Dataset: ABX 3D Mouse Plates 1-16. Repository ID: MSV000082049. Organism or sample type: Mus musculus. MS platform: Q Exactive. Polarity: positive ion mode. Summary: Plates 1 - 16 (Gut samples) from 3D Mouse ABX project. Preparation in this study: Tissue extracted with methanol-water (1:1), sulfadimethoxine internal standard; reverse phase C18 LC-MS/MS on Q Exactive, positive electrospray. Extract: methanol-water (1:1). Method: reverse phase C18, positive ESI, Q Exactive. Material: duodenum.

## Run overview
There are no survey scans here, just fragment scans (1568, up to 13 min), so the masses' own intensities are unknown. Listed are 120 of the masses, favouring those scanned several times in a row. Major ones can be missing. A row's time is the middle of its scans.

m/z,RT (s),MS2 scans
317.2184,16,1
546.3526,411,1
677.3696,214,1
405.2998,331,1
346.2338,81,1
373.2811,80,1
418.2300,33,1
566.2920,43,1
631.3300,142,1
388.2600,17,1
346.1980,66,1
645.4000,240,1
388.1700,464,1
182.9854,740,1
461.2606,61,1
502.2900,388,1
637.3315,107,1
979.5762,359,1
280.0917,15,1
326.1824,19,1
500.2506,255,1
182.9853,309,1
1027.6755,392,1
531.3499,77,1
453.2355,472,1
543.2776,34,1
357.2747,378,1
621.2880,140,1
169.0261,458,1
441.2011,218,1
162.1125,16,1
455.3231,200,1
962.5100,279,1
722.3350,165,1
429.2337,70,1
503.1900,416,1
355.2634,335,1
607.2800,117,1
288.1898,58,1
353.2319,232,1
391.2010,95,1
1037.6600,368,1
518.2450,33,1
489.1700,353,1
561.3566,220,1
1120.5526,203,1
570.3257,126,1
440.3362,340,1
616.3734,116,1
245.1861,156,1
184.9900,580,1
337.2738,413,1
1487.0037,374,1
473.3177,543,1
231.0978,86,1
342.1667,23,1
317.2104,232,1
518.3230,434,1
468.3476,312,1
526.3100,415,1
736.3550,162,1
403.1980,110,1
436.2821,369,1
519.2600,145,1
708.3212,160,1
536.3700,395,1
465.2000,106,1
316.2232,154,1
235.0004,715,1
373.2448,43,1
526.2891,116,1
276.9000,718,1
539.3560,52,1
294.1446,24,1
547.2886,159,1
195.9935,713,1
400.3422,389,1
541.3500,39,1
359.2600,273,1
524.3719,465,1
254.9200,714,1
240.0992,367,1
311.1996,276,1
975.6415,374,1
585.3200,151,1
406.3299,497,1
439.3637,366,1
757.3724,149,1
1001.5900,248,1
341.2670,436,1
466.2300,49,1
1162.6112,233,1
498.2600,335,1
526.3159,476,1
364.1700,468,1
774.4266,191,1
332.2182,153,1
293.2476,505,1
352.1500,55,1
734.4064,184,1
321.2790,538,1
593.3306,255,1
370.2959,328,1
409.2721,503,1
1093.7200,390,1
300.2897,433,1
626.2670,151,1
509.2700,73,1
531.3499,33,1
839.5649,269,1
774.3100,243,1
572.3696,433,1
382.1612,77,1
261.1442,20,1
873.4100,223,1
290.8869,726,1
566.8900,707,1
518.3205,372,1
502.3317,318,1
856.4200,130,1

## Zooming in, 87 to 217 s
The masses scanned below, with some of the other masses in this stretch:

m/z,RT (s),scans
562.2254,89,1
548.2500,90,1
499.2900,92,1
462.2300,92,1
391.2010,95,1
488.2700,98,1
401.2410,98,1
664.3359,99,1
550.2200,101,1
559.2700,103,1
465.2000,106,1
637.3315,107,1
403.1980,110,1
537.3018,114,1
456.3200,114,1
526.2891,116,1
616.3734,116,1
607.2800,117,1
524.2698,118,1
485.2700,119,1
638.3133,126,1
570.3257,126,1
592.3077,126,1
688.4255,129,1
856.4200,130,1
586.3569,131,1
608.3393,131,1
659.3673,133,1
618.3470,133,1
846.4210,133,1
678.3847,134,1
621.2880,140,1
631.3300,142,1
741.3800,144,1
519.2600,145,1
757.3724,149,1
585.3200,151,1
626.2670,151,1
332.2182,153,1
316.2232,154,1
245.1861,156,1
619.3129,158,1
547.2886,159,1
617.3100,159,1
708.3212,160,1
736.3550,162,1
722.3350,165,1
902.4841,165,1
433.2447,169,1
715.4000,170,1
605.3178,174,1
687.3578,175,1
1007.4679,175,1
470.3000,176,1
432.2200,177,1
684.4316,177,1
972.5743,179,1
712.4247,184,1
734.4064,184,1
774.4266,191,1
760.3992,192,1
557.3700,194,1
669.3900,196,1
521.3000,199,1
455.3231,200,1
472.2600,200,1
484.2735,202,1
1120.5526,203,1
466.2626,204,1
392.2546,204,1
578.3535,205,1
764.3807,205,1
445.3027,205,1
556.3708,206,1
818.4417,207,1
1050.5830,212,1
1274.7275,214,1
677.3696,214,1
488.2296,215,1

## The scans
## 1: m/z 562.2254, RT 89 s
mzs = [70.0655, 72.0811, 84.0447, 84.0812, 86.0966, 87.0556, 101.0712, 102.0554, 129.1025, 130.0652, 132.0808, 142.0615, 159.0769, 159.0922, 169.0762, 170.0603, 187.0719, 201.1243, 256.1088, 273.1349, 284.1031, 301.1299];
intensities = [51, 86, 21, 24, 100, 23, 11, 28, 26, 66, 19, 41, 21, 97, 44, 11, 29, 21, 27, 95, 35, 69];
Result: Fragments with one fitting formula: 159.0922 C10H11N2+, 159.0769 C6H11N2O3+, 142.0615 C5H8N3O2+, 132.0808 C9H10N+, 130.0652 C9H8N+, 102.0554 C4H8NO2+, 101.0712 C4H9N2O+, 87.0556 C3H7N2O+, 86.0966 C5H12N+, 84.0812 C5H10N+, 84.0447 C4H6NO+, 72.0811 C4H10N+, 70.0655 C4H8N+. Commonly read as 159.0922 (tryptophan immonium), 130.0652 (indole methylene), 86.0966 (leucine or isoleucine immonium), though other structures fit.

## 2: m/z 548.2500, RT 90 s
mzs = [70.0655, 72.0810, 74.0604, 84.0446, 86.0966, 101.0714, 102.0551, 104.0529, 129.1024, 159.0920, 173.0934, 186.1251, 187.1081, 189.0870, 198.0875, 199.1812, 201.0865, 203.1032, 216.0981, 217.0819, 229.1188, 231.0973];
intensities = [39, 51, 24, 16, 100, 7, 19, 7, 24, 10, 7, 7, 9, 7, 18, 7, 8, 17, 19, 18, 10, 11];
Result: Fragments with one fitting formula: 159.0920 C10H11N2+, 102.0551 C4H8NO2+, 101.0714 C4H9N2O+, 86.0966 C5H12N+, 84.0446 C4H6NO+, 74.0604 C3H8NO+, 72.0810 C4H10N+, 70.0655 C4H8N+. Commonly read as 86.0966 (leucine or isoleucine immonium), 84.0446 (glutamate or glutamine fragment), 70.0655 (proline immonium), though other structures fit. Tentative formulas, best first: C29H34N5O6+, score 0.09.

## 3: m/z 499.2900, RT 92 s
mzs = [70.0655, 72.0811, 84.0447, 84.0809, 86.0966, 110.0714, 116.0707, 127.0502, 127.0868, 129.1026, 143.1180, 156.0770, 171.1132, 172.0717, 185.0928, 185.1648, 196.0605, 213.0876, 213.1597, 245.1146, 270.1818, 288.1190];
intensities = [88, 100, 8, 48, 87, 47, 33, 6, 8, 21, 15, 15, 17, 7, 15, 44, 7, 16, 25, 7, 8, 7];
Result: Fragments with one fitting formula: 172.0717 C6H10N3O3+, 171.1132 C8H15N2O2+, 156.0770 C6H10N3O2+, 143.1180 C7H15N2O+, 127.0868 C6H11N2O+, 127.0502 C5H7N2O2+, 116.0707 C5H10NO2+, 110.0714 C5H8N3+, 86.0966 C5H12N+, 84.0809 C5H10N+, 84.0447 C4H6NO+, 72.0811 C4H10N+, 70.0655 C4H8N+. Commonly read as 110.0714 (histidine immonium), 86.0966 (leucine or isoleucine immonium), 84.0809 (lysine or pipecolate immonium), though other structures fit.

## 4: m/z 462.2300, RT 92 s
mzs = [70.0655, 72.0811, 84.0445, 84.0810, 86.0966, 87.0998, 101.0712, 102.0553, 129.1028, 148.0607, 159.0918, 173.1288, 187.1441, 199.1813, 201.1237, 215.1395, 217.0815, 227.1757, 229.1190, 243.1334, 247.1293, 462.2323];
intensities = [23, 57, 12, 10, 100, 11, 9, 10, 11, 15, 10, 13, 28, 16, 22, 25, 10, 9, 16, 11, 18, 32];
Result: Fragments with one fitting formula: 173.1288 C8H17N2O2+, 159.0918 C10H11N2+, 148.0607 C5H10NO4+, 102.0553 C4H8NO2+, 101.0712 C4H9N2O+, 86.0966 C5H12N+, 84.0810 C5H10N+, 84.0445 C4H6NO+, 72.0811 C4H10N+, 70.0655 C4H8N+. Commonly read as 86.0966 (leucine or isoleucine immonium), 70.0655 (proline immonium), though other structures fit.

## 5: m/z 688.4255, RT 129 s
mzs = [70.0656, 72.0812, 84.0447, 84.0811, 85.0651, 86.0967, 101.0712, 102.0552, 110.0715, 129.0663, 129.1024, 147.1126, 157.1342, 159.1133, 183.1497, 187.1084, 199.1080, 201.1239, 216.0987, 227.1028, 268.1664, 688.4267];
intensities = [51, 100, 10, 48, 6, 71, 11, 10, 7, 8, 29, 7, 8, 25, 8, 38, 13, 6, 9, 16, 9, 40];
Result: Ion formula probably C31H58N7O10+.
Peak assignments:
  688.4267 = precursor
  268.1664 = C13H22N3O3+
  227.1028 = C10H15N2O4+
  201.1239 = C9H17N2O3+
  199.1080 = C9H15N2O3+
  187.1084 = C8H15N2O3+
  183.1497 = C10H19N2O+
  159.1133 = C7H15N2O2+
  157.1342 = C8H17N2O+
  147.1126 = C6H15N2O2+
  129.0663 = C5H9N2O2+
  110.0715 = C5H8N3+
  102.0552 = C4H8NO2+
  101.0712 = C4H9N2O+
  86.0967 = C5H12N+
  85.0651 = C5H9O+
  84.0811 = C5H10N+
  84.0447 = C4H6NO+
  72.0812 = C4H10N+
  70.0656 = C4H8N+

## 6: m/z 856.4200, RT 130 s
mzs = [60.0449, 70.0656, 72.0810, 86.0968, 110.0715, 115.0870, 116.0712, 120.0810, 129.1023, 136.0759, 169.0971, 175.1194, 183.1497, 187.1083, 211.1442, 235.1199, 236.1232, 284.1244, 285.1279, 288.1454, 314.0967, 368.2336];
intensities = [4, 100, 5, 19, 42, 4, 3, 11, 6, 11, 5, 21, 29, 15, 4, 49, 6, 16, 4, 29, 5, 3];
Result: Fragments with one fitting formula: 136.0759 C8H10NO+, 120.0810 C8H10N+, 110.0715 C5H8N3+, 86.0968 C5H12N+, 72.0810 C4H10N+, 70.0656 C4H8N+. Commonly read as 110.0715 (histidine immonium), 86.0968 (leucine or isoleucine immonium), 70.0656 (proline immonium), though other structures fit.

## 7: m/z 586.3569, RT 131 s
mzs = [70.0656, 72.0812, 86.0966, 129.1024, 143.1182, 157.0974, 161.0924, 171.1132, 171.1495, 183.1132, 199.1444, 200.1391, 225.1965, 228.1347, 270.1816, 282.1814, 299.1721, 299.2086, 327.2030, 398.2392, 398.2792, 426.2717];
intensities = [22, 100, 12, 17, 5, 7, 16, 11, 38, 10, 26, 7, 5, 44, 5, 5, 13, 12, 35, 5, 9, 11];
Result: Likely formula C26H47N7O8 ([M+H]+, ion C26H48N7O8+).
Peak assignments:
  426.2717 = C20H36N5O5+
  398.2792 = C24H36N3O2+
  398.2392 = C18H32N5O5+
  299.2086 = C14H27N4O3+
  299.1721 = C13H23N4O4+
  282.1814 = C14H24N3O3+
  270.1816 = C13H24N3O3+
  228.1347 = C10H18N3O3+
  225.1965 = C13H25N2O+
  200.1391 = C9H18N3O2+
  199.1444 = C10H19N2O2+
  183.1132 = C9H15N2O2+
  171.1495 = C9H19N2O+
  171.1132 = C8H15N2O2+
  161.0924 = C6H13N2O3+
  157.0974 = C7H13N2O2+
  143.1182 = C7H15N2O+
  86.0966 = C5H12N+
  72.0812 = C4H10N+
  70.0656 = C4H8N+

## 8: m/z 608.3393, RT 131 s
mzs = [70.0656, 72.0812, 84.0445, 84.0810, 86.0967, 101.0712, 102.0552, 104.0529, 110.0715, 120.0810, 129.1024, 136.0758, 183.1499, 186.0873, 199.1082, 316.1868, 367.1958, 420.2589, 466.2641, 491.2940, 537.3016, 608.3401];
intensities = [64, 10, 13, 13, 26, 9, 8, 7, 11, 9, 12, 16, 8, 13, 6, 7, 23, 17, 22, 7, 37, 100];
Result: Elutes with scan 7, and together they fit one molecule, C26H47N7O8, as [M+H]+ there and [M+Na]+ here. That would make the ion C26H47N7NaO8+.
Peak assignments:
  608.3401 = precursor
  491.2940 = C22H40N6NaO5+
  367.1958 = C15H28N4NaO5+
  199.1082 = C9H15N2O3+
  186.0873 = C7H12N3O3+
  183.1499 = C10H19N2O+
  136.0758 = C8H10NO+
  120.0810 = C8H10N+
  110.0715 = C5H8N3+
  102.0552 = C4H8NO2+
  101.0712 = C4H9N2O+
  86.0967 = C5H12N+
  84.0810 = C5H10N+
  84.0445 = C4H6NO+
  72.0812 = C4H10N+
  70.0656 = C4H8N+

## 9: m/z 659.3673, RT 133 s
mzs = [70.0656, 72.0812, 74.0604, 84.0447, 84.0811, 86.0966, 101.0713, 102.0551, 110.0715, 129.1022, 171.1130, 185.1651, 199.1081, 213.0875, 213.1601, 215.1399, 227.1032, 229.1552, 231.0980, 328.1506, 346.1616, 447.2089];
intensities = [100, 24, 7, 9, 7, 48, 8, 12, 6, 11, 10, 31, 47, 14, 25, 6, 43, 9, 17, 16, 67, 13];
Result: Fragments with one fitting formula: 171.1130 C8H15N2O2+, 110.0715 C5H8N3+, 102.0551 C4H8NO2+, 101.0713 C4H9N2O+, 86.0966 C5H12N+, 84.0811 C5H10N+, 84.0447 C4H6NO+, 74.0604 C3H8NO+, 72.0812 C4H10N+, 70.0656 C4H8N+. Commonly read as 86.0966 (leucine or isoleucine immonium), 70.0656 (proline immonium), though other structures fit.

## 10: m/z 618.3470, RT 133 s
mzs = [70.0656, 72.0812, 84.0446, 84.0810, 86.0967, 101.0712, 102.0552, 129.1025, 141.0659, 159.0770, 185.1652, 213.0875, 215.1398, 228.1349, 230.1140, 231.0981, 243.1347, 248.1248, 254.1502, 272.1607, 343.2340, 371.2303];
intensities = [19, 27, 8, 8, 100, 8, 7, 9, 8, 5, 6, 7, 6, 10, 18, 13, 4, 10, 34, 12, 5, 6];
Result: Ion formula probably C26H48N7O10+.
Ranked candidates for C26H47N7O10 [M+H]+:
  CC(C)CC(NC(=O)C(NC(=O)CN)C(C)O)C(=O)NC(C(=O)NC(CCC(N)=O)C(=O)NC(C(=O)O)C(C)O)C(C)C (in silico): 0.12
  not listed: 0.88
Peak assignments:
  371.2303 = C17H31N4O5+
  343.2340 = C16H31N4O4+
  272.1607 = C12H22N3O4+
  254.1502 = C12H20N3O3+
  231.0981 = C9H15N2O5+
  230.1140 = C9H16N3O4+
  228.1349 = C10H18N3O3+
  215.1398 = C10H19N2O3+
  213.0875 = C9H13N2O4+
  185.1652 = C10H21N2O+
  159.0770 = C6H11N2O3+
  141.0659 = C6H9N2O2+
  102.0552 = C4H8NO2+
  101.0712 = C4H9N2O+
  86.0967 = C5H12N+
  84.0810 = C5H10N+
  84.0446 = C4H6NO+
  72.0812 = C4H10N+
  70.0656 = C4H8N+

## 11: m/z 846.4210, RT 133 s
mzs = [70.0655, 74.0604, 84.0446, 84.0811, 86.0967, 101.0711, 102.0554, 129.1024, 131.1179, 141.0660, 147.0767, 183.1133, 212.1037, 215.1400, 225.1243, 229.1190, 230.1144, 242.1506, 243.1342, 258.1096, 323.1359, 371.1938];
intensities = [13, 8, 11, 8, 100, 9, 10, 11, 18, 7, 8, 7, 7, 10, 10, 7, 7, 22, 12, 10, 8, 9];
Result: Ion formula probably C35H60N9O15+.
Peak assignments:
  243.1342 = C11H19N2O4+
  242.1506 = C11H20N3O3+
  225.1243 = C11H17N2O3+
  215.1400 = C10H19N2O3+
  212.1037 = C9H14N3O3+
  183.1133 = C9H15N2O2+
  147.0767 = C5H11N2O3+
  141.0660 = C6H9N2O2+
  131.1179 = C6H15N2O+
  102.0554 = C4H8NO2+
  101.0711 = C4H9N2O+
  86.0967 = C5H12N+
  84.0811 = C5H10N+
  84.0446 = C4H6NO+
  74.0604 = C3H8NO+
  70.0655 = C4H8N+

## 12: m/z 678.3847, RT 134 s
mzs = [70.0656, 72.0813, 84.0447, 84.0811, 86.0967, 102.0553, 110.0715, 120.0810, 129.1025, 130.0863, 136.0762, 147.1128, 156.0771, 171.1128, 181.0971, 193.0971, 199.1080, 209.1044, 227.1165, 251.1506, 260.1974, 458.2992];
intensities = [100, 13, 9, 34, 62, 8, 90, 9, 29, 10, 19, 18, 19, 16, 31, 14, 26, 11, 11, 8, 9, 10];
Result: Fragments with one fitting formula: 156.0771 C6H10N3O2+, 147.1128 C6H15N2O2+, 136.0762 C8H10NO+, 130.0863 C6H12NO2+, 120.0810 C8H10N+, 110.0715 C5H8N3+, 102.0553 C4H8NO2+, 86.0967 C5H12N+, 84.0811 C5H10N+, 84.0447 C4H6NO+, 72.0813 C4H10N+, 70.0656 C4H8N+. Commonly read as 136.0762 (tyrosine immonium), 110.0715 (histidine immonium), 86.0967 (leucine or isoleucine immonium), though other structures fit.

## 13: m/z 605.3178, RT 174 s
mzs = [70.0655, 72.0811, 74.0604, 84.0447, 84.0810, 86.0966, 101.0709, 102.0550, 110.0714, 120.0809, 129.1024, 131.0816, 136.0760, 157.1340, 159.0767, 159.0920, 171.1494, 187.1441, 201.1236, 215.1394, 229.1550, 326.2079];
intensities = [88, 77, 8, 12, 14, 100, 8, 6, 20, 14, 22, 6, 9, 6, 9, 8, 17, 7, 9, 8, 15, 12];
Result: Fragments with one fitting formula: 171.1494 C9H19N2O+, 159.0920 C10H11N2+, 159.0767 C6H11N2O3+, 157.1340 C8H17N2O+, 136.0760 C8H10NO+, 131.0816 C5H11N2O2+, 120.0809 C8H10N+, 110.0714 C5H8N3+, 102.0550 C4H8NO2+, 101.0709 C4H9N2O+, 86.0966 C5H12N+, 84.0810 C5H10N+, 84.0447 C4H6NO+, 74.0604 C3H8NO+, 72.0811 C4H10N+, 70.0655 C4H8N+. Commonly read as 110.0714 (histidine immonium), 86.0966 (leucine or isoleucine immonium), 70.0655 (proline immonium), though other structures fit.

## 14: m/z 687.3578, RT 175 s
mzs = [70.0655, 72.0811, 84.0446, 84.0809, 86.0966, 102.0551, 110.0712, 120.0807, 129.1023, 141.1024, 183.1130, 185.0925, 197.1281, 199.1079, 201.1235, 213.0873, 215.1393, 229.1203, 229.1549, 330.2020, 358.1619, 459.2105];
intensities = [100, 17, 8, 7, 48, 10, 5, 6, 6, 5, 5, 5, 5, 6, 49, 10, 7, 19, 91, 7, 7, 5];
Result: Likely formula C30H50N6O12 ([M+H]+, ion C30H51N6O12+).
Peak assignments:
  358.1619 = C15H24N3O7+
  330.2020 = C15H28N3O5+
  229.1549 = C11H21N2O3+
  229.1203 = C11H13N6+
  215.1393 = C10H19N2O3+
  213.0873 = C9H13N2O4+
  201.1235 = C9H17N2O3+
  199.1079 = C9H15N2O3+
  197.1281 = C10H17N2O2+
  185.0925 = C8H13N2O3+
  183.1130 = C9H15N2O2+
  141.1024 = C7H13N2O+
  120.0807 = C8H10N+
  110.0712 = C5H8N3+
  102.0551 = C4H8NO2+
  86.0966 = C5H12N+
  84.0809 = C5H10N+
  84.0446 = C4H6NO+
  72.0811 = C4H10N+
  70.0655 = C4H8N+

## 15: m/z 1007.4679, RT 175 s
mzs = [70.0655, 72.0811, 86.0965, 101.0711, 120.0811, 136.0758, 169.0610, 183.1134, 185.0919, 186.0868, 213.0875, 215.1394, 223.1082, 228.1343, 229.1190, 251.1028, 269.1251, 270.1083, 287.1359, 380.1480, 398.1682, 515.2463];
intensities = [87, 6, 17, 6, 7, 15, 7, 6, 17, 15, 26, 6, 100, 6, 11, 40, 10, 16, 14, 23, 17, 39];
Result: Ion formula probably C44H67N10O17+. Class: Polypeptides.
Peak assignments:
  270.1083 = C11H16N3O5+
  251.1028 = C12H15N2O4+
  228.1343 = C10H18N3O3+
  223.1082 = C11H15N2O3+
  215.1394 = C10H19N2O3+
  213.0875 = C9H13N2O4+
  186.0868 = C7H12N3O3+
  185.0919 = C8H13N2O3+
  183.1134 = C9H15N2O2+
  169.0610 = C7H9N2O3+
  136.0758 = C8H10NO+
  120.0811 = C8H10N+
  101.0711 = C4H9N2O+
  86.0965 = C5H12N+
  72.0811 = C4H10N+
  70.0655 = C4H8N+

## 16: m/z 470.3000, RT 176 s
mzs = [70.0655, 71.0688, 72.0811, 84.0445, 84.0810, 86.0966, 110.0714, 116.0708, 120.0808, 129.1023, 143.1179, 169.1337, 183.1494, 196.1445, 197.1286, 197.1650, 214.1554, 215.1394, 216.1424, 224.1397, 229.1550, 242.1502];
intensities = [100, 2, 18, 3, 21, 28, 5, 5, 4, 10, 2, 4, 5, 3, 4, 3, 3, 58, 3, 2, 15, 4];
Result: Fragments with one fitting formula: 116.0708 C5H10NO2+, 110.0714 C5H8N3+, 86.0966 C5H12N+, 84.0810 C5H10N+, 72.0811 C4H10N+, 70.0655 C4H8N+. Commonly read as 86.0966 (leucine or isoleucine immonium), 84.0810 (lysine or pipecolate immonium), 70.0655 (proline immonium), though other structures fit.

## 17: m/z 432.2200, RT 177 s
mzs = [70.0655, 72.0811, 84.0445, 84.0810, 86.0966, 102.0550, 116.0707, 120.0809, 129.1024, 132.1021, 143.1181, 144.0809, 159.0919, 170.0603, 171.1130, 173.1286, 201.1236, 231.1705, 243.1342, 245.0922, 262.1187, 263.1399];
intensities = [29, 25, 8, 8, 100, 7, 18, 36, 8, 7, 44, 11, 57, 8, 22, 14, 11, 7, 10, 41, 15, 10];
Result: Likely formula C23H30N2O6 ([M+H]+, ion C23H31N2O6+). The selected precursor is its M+1 isotope peak.

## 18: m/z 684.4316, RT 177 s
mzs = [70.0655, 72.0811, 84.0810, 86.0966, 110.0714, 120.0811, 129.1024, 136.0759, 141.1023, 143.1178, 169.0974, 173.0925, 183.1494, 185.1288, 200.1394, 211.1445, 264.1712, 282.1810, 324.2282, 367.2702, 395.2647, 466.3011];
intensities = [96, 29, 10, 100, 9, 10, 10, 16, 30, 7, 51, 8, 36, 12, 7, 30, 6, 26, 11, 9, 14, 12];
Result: Ion formula probably C32H58N7O9+.
Peak assignments:
  324.2282 = C17H30N3O3+
  282.1810 = C14H24N3O3+
  264.1712 = C14H22N3O2+
  211.1445 = C11H19N2O2+
  200.1394 = C9H18N3O2+
  185.1288 = C9H17N2O2+
  183.1494 = C10H19N2O+
  173.0925 = C7H13N2O3+
  169.0974 = C8H13N2O2+
  143.1178 = C7H15N2O+
  141.1023 = C7H13N2O+
  136.0759 = C8H10NO+
  120.0811 = C8H10N+
  110.0714 = C5H8N3+
  86.0966 = C5H12N+
  84.0810 = C5H10N+
  72.0811 = C4H10N+
  70.0655 = C4H8N+

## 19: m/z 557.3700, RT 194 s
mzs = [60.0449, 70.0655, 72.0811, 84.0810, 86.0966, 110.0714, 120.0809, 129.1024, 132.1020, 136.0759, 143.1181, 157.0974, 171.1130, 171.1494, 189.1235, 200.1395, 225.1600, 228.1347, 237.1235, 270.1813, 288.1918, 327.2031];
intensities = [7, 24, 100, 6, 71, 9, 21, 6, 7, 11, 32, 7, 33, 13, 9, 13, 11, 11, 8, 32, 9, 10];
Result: Fragments with one fitting formula: 171.1494 C9H19N2O+, 171.1130 C8H15N2O2+, 157.0974 C7H13N2O2+, 143.1181 C7H15N2O+, 136.0759 C8H10NO+, 132.1020 C6H14NO2+, 120.0809 C8H10N+, 110.0714 C5H8N3+, 86.0966 C5H12N+, 84.0810 C5H10N+, 72.0811 C4H10N+, 70.0655 C4H8N+, 60.0449 C2H6NO+. Commonly read as 120.0809 (phenylalanine immonium), 86.0966 (leucine or isoleucine immonium), 70.0655 (proline immonium), though other structures fit. Tentative formulas, best first: C31H49N4O5+, score 0.20.

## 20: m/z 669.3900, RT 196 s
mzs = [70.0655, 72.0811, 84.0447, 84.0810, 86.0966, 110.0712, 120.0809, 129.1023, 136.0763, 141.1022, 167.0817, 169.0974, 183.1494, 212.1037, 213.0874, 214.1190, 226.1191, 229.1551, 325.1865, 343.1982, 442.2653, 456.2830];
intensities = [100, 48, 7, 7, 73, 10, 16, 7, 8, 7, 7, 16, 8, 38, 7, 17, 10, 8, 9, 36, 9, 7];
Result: Fragments with one fitting formula: 169.0974 C8H13N2O2+, 167.0817 C8H11N2O2+, 141.1022 C7H13N2O+, 136.0763 C8H10NO+, 120.0809 C8H10N+, 110.0712 C5H8N3+, 86.0966 C5H12N+, 84.0810 C5H10N+, 84.0447 C4H6NO+, 72.0811 C4H10N+, 70.0655 C4H8N+. Commonly read as 120.0809 (phenylalanine immonium), 86.0966 (leucine or isoleucine immonium), 70.0655 (proline immonium), though other structures fit. Tentative formulas, best first: C33H57N4O8S+, score 0.08.

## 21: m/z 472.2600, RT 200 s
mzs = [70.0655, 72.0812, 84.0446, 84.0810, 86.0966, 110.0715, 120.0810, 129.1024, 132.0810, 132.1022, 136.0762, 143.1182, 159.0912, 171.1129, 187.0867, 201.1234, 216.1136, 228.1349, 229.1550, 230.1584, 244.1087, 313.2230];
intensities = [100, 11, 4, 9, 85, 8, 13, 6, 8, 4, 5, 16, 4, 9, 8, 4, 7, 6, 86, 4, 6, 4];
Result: Fragments with one fitting formula: 171.1129 C8H15N2O2+, 143.1182 C7H15N2O+, 136.0762 C8H10NO+, 132.0810 C9H10N+, 120.0810 C8H10N+, 110.0715 C5H8N3+, 86.0966 C5H12N+, 84.0810 C5H10N+, 72.0812 C4H10N+, 70.0655 C4H8N+. Commonly read as 86.0966 (leucine or isoleucine immonium), 70.0655 (proline immonium), though other structures fit. Tentative formulas, best first: C29H34N3O3+, score 0.16.

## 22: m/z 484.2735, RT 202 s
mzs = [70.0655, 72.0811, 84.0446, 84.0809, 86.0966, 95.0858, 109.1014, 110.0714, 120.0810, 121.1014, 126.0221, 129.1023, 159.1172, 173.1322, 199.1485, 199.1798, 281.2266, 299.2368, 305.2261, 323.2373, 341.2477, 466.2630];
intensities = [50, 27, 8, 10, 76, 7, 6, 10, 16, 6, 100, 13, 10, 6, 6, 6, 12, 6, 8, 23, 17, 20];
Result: Ion formula probably C25H42NO6S+.
Ranked candidates:
  CC(CC(=O)NCCS(=O)(=O)O)C1CCC2C3C(O)CC4CC(=O)CCC4(C)C3CCC12C as [M+H]+ (in silico): 0.07
  CC(CC(=O)NCCS(=O)(=O)O)C1CCC2C3C(O)C(O)C4CC(O)CCC4(C)C3CCC12C as [M+H-H2O]+ (in silico): 0.04
  not listed: 0.89
Peak assignments:
  466.2630 = C25H40NO5S+ (loss of H2O)
  341.2477 = C23H33O2+
  323.2373 = C23H31O+
  305.2261 = C23H29+
  299.2368 = C21H31O+
  281.2266 = C21H29+
  199.1485 = C15H19+
  173.1322 = C13H17+
  159.1172 = C12H15+
  126.0221 = C2H8NO3S+
  121.1014 = C9H13+
  120.0810 = C8H10N+
  109.1014 = C8H13+
  95.0858 = C7H11+
  86.0966 = C5H12N+
  84.0809 = C5H10N+
  84.0446 = C4H6NO+
  72.0811 = C4H10N+
  70.0655 = C4H8N+

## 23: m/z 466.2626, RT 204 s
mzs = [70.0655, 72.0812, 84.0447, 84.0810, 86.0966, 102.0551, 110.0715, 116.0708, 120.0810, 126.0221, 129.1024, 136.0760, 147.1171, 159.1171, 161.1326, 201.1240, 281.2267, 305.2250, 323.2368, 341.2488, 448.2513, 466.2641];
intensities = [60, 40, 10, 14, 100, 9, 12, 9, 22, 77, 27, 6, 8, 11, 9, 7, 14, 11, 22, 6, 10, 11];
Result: Ion formula C25H40NO5S+; adduct and structure open. This scan alone may not settle the call.
Peak assignments:
  466.2641 = precursor
  448.2513 = C25H38NO4S+ (loss of H2O)
  341.2488 = C23H33O2+
  323.2368 = C23H31O+
  281.2267 = C21H29+
  161.1326 = C12H17+
  159.1171 = C12H15+
  147.1171 = C11H15+
  136.0760 = C8H10NO+
  126.0221 = C2H8NO3S+
  120.0810 = C8H10N+
  116.0708 = C5H10NO2+
  102.0551 = C4H8NO2+
  86.0966 = C5H12N+
  84.0810 = C5H10N+
  84.0447 = C4H6NO+
  72.0812 = C4H10N+
  70.0655 = C4H8N+

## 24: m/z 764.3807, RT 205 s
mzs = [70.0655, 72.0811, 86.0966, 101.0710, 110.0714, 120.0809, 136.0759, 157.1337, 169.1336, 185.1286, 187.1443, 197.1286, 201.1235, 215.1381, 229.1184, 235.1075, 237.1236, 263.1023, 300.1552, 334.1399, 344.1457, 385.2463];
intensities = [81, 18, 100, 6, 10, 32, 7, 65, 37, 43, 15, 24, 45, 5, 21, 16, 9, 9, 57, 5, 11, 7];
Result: Ion formula probably C35H54N7O12+.
Peak assignments:
  334.1399 = C16H20N3O5+
  300.1552 = C13H22N3O5+
  263.1023 = C13H15N2O4+
  237.1236 = C12H17N2O3+
  235.1075 = C12H15N2O3+
  229.1184 = C10H17N2O4+
  201.1235 = C9H17N2O3+
  197.1286 = C10H17N2O2+
  187.1443 = C9H19N2O2+
  185.1286 = C9H17N2O2+
  169.1336 = C9H17N2O+
  157.1337 = C8H17N2O+
  136.0759 = C8H10NO+
  120.0809 = C8H10N+
  110.0714 = C5H8N3+
  101.0710 = C4H9N2O+
  86.0966 = C5H12N+
  72.0811 = C4H10N+
  70.0655 = C4H8N+

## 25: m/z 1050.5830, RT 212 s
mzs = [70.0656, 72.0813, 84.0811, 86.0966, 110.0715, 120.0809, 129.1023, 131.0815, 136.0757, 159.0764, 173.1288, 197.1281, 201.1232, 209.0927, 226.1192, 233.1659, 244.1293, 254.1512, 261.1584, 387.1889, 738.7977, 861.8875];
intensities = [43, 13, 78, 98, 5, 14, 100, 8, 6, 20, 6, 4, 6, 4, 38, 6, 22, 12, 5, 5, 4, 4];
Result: Fragments with one fitting formula: 173.1288 C8H17N2O2+, 159.0764 C6H11N2O3+, 136.0757 C8H10NO+, 131.0815 C5H11N2O2+, 120.0809 C8H10N+, 86.0966 C5H12N+, 84.0811 C5H10N+, 72.0813 C4H10N+, 70.0656 C4H8N+. Commonly read as 86.0966 (leucine or isoleucine immonium), 84.0811 (lysine or pipecolate immonium), 70.0656 (proline immonium), though other structures fit.

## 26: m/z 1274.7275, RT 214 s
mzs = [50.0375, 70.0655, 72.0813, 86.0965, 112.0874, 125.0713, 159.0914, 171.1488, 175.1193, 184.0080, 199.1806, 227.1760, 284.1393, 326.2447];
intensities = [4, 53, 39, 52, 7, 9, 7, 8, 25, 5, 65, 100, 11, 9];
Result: Fragments with one fitting formula: 159.0914 C10H11N2+, 125.0713 C6H9N2O+, 86.0965 C5H12N+, 72.0813 C4H10N+, 70.0655 C4H8N+. Commonly read as 86.0965 (leucine or isoleucine immonium), 70.0655 (proline immonium), though other structures fit.

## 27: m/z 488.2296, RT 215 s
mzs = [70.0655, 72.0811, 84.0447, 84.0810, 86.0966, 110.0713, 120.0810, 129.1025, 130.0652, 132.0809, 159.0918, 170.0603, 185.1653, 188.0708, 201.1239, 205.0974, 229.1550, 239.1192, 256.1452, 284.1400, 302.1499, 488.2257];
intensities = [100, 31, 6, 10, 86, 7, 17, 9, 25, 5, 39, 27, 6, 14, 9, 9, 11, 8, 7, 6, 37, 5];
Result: [M+H]+ of C27H29N5O4; probably NC(Cc1c[nH]c2ccccc12)C(=O)N1CCCC1C(=O)NC(Cc1c[nH]c2ccccc12)C(=O)O or a near isomer.
Peak assignments:
  488.2257 = precursor
  302.1499 = C16H20N3O3+
  284.1400 = C16H18N3O2+
  256.1452 = C15H18N3O+
  239.1192 = C15H15N2O+
  229.1550 = C11H21N2O3+
  205.0974 = C11H13N2O2+
  201.1239 = C9H17N2O3+
  188.0708 = C11H10NO2+
  185.1653 = C10H21N2O+
  170.0603 = C11H8NO+
  159.0918 = C10H11N2+
  132.0809 = C9H10N+
  130.0652 = C9H8N+
  120.0810 = C8H10N+
  110.0713 = C5H8N3+
  86.0966 = C5H12N+
  84.0810 = C5H10N+
  84.0447 = C4H6NO+
  72.0811 = C4H10N+
  70.0655 = C4H8N+

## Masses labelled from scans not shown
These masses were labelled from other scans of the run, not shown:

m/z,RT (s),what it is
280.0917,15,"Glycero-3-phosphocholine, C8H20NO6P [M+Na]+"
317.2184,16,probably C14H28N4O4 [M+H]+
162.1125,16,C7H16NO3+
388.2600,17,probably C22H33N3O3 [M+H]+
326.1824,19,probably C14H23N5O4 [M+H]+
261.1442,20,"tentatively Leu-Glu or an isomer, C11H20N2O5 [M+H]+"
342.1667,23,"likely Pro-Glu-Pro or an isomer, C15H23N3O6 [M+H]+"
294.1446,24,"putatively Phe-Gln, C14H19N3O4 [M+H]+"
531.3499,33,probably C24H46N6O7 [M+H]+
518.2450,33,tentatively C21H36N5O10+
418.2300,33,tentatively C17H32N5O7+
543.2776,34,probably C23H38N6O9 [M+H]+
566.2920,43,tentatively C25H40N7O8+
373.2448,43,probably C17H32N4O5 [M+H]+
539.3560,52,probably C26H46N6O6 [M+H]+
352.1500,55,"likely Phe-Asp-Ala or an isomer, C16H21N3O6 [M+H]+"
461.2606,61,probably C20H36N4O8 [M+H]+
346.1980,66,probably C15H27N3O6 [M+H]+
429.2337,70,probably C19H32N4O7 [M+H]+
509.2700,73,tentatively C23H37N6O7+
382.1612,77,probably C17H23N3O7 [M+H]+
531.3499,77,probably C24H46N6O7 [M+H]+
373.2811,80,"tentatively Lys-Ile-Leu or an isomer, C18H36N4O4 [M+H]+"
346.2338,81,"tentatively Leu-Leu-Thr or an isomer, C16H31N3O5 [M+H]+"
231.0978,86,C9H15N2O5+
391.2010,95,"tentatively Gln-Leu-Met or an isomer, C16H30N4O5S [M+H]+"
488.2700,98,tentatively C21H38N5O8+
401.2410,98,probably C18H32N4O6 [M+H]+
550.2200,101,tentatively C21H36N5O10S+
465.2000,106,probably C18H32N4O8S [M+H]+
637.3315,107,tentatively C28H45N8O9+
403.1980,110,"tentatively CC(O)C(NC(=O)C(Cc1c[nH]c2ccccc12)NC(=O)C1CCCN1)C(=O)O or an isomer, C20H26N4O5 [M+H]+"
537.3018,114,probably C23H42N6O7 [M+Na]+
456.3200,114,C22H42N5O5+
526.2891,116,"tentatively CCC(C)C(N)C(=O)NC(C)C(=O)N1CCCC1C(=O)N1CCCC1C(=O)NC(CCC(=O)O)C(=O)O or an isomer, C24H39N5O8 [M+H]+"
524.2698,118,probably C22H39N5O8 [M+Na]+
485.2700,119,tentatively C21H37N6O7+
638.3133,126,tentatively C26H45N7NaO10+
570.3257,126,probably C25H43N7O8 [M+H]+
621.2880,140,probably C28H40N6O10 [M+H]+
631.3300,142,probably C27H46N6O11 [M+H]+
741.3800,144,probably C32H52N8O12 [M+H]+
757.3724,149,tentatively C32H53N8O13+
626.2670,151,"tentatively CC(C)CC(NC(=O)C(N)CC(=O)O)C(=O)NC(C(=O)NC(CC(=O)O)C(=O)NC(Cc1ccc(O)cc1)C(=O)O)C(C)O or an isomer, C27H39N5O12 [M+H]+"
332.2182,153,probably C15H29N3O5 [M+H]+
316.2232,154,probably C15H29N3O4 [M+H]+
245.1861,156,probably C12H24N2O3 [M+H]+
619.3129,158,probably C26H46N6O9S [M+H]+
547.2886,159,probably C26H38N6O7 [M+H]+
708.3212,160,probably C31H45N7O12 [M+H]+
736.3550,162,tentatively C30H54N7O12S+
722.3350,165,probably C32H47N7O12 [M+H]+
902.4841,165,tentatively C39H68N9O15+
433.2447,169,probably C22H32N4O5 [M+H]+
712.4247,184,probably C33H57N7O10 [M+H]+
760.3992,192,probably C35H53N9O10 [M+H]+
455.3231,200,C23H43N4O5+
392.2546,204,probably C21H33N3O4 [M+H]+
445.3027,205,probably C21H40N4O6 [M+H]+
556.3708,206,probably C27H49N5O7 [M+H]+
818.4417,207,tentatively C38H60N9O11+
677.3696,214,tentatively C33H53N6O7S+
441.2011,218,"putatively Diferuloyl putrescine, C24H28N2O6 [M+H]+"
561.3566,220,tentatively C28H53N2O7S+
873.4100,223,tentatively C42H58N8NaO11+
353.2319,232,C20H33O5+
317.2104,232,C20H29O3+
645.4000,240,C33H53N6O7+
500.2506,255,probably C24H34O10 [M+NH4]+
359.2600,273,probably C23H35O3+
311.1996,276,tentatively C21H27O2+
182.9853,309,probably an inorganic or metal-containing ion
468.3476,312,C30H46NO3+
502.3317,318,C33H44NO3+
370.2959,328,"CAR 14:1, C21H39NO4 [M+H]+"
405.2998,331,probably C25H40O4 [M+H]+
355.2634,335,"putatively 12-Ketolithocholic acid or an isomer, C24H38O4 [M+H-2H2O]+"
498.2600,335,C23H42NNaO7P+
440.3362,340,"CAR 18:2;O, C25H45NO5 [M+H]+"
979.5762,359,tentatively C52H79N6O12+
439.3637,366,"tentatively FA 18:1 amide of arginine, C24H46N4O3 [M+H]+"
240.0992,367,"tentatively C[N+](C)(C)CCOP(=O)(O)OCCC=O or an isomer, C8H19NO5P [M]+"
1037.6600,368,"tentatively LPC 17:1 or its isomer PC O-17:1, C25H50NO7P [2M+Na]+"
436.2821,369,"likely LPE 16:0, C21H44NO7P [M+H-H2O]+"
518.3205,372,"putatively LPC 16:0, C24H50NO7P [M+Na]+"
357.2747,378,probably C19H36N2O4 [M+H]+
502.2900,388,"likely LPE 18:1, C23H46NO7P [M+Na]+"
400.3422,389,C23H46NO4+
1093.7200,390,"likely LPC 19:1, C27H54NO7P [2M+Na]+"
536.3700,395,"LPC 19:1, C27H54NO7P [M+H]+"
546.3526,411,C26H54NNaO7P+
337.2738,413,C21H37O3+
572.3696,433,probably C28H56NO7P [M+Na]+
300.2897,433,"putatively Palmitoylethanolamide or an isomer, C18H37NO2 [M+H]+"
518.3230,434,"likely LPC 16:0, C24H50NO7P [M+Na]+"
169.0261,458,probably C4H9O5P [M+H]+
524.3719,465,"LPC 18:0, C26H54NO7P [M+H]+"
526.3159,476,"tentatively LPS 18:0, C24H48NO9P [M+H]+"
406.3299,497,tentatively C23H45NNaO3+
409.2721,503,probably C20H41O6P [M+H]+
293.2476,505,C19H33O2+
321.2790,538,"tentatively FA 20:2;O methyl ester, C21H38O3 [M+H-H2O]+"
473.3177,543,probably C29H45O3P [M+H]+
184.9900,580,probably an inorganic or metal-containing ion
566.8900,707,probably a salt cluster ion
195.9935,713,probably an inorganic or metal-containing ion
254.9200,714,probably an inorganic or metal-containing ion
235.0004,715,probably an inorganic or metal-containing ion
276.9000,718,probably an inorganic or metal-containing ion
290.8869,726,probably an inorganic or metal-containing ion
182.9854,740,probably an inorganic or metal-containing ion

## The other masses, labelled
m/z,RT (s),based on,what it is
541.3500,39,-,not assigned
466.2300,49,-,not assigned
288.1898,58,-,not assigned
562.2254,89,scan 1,not assigned
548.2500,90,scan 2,not assigned
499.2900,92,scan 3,not assigned
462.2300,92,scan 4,not assigned
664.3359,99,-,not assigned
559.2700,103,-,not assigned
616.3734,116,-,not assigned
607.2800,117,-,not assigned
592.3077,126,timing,probably [M+Na]+ of the molecule that gives 570.3257 (C25H43N7O8)
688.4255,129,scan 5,tentatively C31H58N7O10+
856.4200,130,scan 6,not assigned
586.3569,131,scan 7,probably C26H47N7O8 [M+H]+
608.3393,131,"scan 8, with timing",probably [M+Na]+ of the molecule that gives 586.3569 (C26H47N7O8)
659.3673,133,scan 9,not assigned
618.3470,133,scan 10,tentatively C26H48N7O10+
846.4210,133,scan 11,tentatively C35H60N9O15+
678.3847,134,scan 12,not assigned
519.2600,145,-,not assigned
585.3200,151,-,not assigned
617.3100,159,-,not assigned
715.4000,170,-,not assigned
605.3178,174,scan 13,not assigned
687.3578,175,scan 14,probably C30H50N6O12 [M+H]+
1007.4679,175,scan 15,tentatively C44H67N10O17+
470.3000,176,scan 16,not assigned
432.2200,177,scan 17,perhaps an isotope peak of C23H31N2O6+
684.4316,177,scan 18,tentatively C32H58N7O9+
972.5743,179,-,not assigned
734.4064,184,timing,probably [M+Na]+ of the molecule that gives 712.4247 (C33H57N7O10)
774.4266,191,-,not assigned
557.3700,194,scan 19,not assigned
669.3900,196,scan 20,not assigned
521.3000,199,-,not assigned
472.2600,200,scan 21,not assigned
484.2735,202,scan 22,tentatively C25H42NO6S+
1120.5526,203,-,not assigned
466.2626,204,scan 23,probably C25H40NO5S+
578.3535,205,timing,probably [M+Na]+ of the molecule that gives 556.3708 (C27H49N5O7)
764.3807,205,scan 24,tentatively C35H54N7O12+
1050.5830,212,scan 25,not assigned
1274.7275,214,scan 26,not assigned
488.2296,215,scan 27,"likely NC(Cc1c[nH]c2ccccc12)C(=O)N1CCCC1C(=O)NC(Cc1c[nH]c2ccccc12)C(=O)O or an isomer, C27H29N5O4 [M+H]+"
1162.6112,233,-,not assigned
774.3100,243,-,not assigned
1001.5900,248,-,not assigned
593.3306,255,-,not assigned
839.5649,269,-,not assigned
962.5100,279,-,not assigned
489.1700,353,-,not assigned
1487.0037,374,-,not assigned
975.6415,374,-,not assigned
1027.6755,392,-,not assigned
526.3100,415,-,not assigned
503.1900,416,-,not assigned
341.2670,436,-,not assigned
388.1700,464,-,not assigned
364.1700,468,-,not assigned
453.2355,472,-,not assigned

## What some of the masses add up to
- At 126 s, 2 masses probably come from one molecule, C25H43N7O8: 570.3257 [M+H]+ and 592.3077 [M+Na]+.
- At 131 s, 2 masses probably come from one molecule, C26H47N7O8: 586.3569 [M+H]+ and 608.3393 [M+Na]+.
- At 184 s, 2 masses probably come from one molecule, C33H57N7O10: 712.4247 [M+H]+ and 734.4064 [M+Na]+.
- At 206 s, 2 masses probably come from one molecule, C27H49N5O7: 556.3708 [M+H]+ and 578.3535 [M+Na]+.